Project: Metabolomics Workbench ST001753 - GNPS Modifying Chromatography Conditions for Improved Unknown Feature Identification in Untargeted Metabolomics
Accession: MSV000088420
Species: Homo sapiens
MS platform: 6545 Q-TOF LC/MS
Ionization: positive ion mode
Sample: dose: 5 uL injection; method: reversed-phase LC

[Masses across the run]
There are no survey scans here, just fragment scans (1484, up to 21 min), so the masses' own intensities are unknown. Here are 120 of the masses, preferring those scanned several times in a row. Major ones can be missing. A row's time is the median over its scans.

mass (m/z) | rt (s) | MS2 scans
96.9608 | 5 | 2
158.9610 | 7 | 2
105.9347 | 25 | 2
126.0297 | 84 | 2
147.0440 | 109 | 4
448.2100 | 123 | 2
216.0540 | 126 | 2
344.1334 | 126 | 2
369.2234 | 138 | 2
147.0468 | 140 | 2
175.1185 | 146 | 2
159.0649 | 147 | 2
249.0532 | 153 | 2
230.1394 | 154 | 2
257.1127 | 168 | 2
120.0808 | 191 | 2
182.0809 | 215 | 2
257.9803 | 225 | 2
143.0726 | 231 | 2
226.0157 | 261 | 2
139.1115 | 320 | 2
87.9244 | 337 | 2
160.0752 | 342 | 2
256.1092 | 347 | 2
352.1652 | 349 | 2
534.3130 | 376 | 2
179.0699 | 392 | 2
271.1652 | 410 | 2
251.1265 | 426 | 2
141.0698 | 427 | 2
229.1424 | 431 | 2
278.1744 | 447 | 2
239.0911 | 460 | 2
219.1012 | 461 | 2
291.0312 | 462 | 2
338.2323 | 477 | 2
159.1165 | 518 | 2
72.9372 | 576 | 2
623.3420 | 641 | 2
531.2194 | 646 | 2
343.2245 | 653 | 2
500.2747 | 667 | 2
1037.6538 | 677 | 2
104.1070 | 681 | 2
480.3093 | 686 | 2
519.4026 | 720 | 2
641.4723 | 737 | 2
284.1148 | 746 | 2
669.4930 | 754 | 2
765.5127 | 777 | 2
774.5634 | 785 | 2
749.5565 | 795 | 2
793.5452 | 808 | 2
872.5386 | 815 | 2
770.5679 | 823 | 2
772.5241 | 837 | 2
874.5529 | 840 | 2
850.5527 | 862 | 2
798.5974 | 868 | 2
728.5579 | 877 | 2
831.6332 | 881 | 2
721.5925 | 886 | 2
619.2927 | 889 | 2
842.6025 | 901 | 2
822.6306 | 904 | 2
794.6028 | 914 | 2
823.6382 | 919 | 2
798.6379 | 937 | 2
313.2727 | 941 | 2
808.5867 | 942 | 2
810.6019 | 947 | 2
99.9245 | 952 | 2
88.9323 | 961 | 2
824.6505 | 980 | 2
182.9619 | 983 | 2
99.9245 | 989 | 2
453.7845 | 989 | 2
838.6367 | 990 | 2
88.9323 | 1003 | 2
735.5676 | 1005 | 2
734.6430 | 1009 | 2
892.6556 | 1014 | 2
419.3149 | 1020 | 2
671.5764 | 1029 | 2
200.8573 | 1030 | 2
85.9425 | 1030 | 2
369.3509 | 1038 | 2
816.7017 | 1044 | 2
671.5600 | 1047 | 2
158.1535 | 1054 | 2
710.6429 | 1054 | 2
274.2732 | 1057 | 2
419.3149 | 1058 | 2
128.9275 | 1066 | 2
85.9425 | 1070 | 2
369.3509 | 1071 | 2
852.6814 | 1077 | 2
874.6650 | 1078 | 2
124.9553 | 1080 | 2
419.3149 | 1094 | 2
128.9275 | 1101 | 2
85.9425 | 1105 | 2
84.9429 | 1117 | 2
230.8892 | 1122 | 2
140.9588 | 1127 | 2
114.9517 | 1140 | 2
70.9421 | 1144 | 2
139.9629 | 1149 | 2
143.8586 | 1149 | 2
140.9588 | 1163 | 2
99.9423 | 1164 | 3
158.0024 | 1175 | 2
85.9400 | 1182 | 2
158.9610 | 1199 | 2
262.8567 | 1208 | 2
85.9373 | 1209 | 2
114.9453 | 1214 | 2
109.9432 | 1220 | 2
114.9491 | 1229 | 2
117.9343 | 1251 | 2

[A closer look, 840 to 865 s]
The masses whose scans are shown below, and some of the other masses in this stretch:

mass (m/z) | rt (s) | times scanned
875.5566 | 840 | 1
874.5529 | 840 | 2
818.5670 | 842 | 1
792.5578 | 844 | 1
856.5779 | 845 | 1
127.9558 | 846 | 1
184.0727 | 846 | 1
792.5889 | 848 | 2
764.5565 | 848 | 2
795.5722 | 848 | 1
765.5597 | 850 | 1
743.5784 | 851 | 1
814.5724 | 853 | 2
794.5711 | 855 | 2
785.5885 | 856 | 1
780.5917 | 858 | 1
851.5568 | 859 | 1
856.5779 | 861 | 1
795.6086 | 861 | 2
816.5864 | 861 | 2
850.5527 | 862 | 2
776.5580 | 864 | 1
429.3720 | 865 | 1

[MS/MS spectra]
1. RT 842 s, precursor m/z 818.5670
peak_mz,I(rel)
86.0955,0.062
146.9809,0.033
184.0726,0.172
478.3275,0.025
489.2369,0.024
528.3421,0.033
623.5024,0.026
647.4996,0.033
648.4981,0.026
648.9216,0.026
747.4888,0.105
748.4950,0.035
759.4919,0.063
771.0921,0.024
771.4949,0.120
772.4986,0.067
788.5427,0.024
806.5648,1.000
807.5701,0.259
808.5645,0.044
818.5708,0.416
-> Tentative composition C45H82NNaO8P+.
Annotated peaks: 86.0955 C5H12N+ | 747.4888 C41H73NaO8P+ (C4H9N lost) | 759.4919 C42H73NaO8P+ (C3H9N lost) | 818.5708 C45H82NNaO8P+ (precursor)

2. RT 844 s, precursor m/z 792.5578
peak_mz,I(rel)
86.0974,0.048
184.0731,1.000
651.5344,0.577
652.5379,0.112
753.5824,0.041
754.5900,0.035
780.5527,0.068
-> Ion formula C45H79NO8P+; adduct and structure open. Confidence 0.97. Class: Glycerophospholipids.
Annotated peaks: 184.0731 C5H15NO4P+ | 651.5344 C43H71O4+ (C2H8NO4P lost)

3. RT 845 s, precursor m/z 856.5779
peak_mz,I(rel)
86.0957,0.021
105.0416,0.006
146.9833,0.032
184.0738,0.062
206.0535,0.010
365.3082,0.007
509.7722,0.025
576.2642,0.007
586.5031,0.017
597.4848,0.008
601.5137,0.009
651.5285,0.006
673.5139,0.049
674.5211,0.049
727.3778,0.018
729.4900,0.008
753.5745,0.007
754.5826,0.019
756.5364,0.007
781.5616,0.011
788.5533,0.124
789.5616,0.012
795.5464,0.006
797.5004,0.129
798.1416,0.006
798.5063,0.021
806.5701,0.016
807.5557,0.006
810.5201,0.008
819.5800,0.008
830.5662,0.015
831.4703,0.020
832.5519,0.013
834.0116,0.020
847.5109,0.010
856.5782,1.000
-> Mass differences fit C3H9N to 797.5004. Fragments with one fitting formula: 86.0957 C5H12N+.

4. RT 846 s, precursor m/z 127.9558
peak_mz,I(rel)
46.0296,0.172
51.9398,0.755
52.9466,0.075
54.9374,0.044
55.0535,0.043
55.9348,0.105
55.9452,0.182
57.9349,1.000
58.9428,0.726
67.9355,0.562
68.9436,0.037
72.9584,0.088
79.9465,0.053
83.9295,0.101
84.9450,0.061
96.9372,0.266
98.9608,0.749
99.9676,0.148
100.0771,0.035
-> Reads as inorganic or metal-containing ion. Confidence 0.80.

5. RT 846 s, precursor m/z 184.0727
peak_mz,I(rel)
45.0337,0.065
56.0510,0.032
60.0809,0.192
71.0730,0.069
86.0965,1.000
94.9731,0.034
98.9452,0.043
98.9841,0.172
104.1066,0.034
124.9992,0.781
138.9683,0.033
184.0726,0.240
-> Ion formula C5H15NO4P+; adduct and structure open. Possibly formed in the source. Confidence 1.00.
Annotated peaks: 45.0337 C2H5O+ (C3H10NO3P lost) | 60.0809 C3H10N+ (C2H5O4P lost) | 86.0965 C5H12N+ (H3PO4 lost) | 98.9841 H4O4P+ (C5H11N lost) | 124.9992 C2H6O4P+ (C3H9N lost) | 184.0726 C5H15NO4P+ (precursor)

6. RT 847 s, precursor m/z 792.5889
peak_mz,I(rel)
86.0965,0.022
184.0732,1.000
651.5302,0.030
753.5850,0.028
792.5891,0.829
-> ether phosphatidylcholine; PC O-38:6; C46H82NO7P; [M+H]+.
Annotated peaks: 184.0732 C5H15NO4P+ | 792.5891 C46H83NO7P+ (precursor)

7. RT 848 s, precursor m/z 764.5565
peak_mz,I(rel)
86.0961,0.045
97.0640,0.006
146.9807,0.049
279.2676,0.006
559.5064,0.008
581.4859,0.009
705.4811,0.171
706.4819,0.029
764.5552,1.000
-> Tentative composition C42H80NNaO7P+. Confidence 0.57. Class: Glycerophospholipids.
Annotated peaks: 86.0961 C5H12N+ | 146.9807 C2H5NaO4P+ | 705.4811 C39H71NaO7P+ (C3H9N lost) | 764.5552 C42H80NNaO7P+ (precursor)

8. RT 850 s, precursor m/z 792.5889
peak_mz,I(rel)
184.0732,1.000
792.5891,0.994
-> ether phosphatidylcholine; PC O-38:6; C46H82NO7P; [M+H]+.
Annotated peaks: 184.0732 C5H15NO4P+ | 792.5891 C46H83NO7P+ (precursor)

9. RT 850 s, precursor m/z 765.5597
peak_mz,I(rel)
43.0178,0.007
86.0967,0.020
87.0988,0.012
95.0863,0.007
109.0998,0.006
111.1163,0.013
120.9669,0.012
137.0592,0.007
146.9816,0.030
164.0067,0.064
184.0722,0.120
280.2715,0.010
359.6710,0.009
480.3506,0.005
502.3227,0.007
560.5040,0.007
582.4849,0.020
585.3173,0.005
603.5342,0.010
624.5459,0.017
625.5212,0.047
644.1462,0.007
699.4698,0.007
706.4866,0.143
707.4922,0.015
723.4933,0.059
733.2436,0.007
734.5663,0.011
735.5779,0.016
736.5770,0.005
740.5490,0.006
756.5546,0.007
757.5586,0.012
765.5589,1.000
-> Mass differences fit C3H9N to 706.4866. Fragments with one fitting formula: 111.1163 C8H15+, 86.0967 C5H12N+.

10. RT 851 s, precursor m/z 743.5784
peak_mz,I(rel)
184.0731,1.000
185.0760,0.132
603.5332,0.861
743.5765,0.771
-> Likely the lipid PC O-34:3 (C42H80NO7P, [M+H]+). The selected precursor is its M+1 isotope peak. Confidence 0.84.

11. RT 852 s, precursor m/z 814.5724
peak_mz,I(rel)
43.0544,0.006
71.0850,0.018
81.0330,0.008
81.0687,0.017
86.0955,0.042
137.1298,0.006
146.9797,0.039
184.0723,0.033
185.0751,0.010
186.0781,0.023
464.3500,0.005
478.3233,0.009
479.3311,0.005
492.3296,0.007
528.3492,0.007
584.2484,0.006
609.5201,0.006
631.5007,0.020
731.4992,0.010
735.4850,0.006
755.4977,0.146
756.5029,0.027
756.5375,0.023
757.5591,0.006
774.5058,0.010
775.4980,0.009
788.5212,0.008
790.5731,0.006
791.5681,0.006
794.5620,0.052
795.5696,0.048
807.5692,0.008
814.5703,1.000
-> Tentative composition C46H82NNaO7P+. Confidence 0.65. Class: Glycerophospholipids.
Annotated peaks: 43.0544 C3H7+ | 71.0850 C5H11+ | 81.0330 C5H5O+ | 86.0955 C5H12N+ | 478.3233 C22H50NNaO6P+ | 755.4977 C43H73NaO7P+ (C3H9N lost) | 756.5375 C44H78NaO6P+• | 814.5703 C46H82NNaO7P+ (precursor)

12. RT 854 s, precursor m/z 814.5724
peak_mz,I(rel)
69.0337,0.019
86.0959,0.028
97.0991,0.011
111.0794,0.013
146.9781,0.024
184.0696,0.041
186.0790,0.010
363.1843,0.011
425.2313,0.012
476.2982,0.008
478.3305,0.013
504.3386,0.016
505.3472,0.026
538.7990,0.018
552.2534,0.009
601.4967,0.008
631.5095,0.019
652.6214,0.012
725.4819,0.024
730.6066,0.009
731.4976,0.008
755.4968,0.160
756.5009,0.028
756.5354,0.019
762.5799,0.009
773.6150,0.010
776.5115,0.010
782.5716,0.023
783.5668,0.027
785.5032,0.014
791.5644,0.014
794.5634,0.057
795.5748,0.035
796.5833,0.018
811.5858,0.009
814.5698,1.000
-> Likely the lipid PC O-38:6 (C46H82NO7P, [M+Na]+).

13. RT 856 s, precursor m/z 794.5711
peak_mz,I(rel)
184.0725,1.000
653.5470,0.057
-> Tentative composition C45H81NO8P+. Confidence 0.81. Class: Glycerophospholipids.
Annotated peaks: 184.0725 C5H15NO4P+

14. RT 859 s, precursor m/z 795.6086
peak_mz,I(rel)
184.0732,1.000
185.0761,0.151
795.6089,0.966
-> Likely the lipid PC O-38:5 (C46H84NO7P, [M+H]+). The selected precursor is its M+1 isotope peak. Confidence 0.90.

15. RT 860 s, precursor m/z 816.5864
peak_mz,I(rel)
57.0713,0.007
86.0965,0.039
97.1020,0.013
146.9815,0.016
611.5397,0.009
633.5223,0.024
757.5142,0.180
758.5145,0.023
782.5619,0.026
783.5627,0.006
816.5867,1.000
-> C46H84NNaO7P+; most likely C46H84NO7P as [M+Na]+. No structure assigned. Confidence 0.88. Class: Glycerophospholipids.
Annotated peaks: 86.0965 C5H12N+ | 146.9815 C2H5NaO4P+ | 611.5397 C41H71O3+ | 757.5142 C43H75NaO7P+ (C3H9N lost) | 816.5867 C46H84NNaO7P+ (precursor)

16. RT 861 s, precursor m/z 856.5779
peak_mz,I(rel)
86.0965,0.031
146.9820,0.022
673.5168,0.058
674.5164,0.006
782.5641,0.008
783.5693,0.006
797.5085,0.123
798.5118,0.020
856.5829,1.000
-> C48H84NNaO8P+; most likely C48H84NO8P as [M+Na]+. No structure assigned. Confidence 0.84.
Annotated peaks: 86.0965 C5H12N+ | 146.9820 C2H5NaO4P+ | 797.5085 C45H75NaO8P+ (C3H9N lost) | 856.5829 C48H84NNaO8P+ (precursor)

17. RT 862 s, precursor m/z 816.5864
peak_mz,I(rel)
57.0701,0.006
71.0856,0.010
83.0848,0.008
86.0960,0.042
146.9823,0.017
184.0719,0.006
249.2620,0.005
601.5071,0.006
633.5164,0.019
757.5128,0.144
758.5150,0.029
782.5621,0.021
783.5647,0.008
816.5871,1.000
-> C46H84NNaO7P+; most likely C46H84NO7P as [M+Na]+. No structure assigned. Confidence 0.84. Class: Glycerophospholipids.
Annotated peaks: 71.0856 C5H11+ | 83.0848 C6H11+ | 86.0960 C5H12N+ | 146.9823 C2H5NaO4P+ | 757.5128 C43H75NaO7P+ (C3H9N lost) | 816.5871 C46H84NNaO7P+ (precursor)

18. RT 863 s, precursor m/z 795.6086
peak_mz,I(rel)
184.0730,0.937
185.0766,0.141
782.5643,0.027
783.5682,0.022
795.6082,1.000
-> Likely the lipid PC O-38:5 (C46H84NO7P, [M+H]+). The selected precursor is its M+1 isotope peak. Confidence 0.90.

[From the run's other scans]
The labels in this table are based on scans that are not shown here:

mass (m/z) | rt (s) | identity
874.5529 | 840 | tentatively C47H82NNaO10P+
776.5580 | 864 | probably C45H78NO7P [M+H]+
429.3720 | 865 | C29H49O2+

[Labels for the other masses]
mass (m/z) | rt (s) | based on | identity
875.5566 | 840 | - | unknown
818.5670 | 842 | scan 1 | tentatively C45H82NNaO8P+
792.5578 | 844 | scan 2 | C45H79NO8P+
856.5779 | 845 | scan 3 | unknown
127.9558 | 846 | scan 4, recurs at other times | probably an inorganic or metal-containing ion (perhaps background, or a peak's tail)
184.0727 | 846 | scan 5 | C5H15NO4P+
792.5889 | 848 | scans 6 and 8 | PC O-38:6, C46H82NO7P [M+H]+
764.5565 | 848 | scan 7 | tentatively C42H80NNaO7P+
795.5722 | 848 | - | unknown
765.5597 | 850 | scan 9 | unknown
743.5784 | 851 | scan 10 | perhaps an isotope peak of C42H81NO7P+
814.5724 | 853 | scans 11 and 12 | likely PC O-38:6, C46H82NO7P [M+Na]+
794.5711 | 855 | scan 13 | tentatively C45H81NO8P+
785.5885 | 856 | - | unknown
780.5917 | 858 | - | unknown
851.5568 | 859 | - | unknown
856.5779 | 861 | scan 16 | probably C48H84NO8P [M+Na]+
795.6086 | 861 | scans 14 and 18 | perhaps an isotope peak of C46H85NO7P+
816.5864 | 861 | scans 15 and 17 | probably C46H84NO7P [M+Na]+
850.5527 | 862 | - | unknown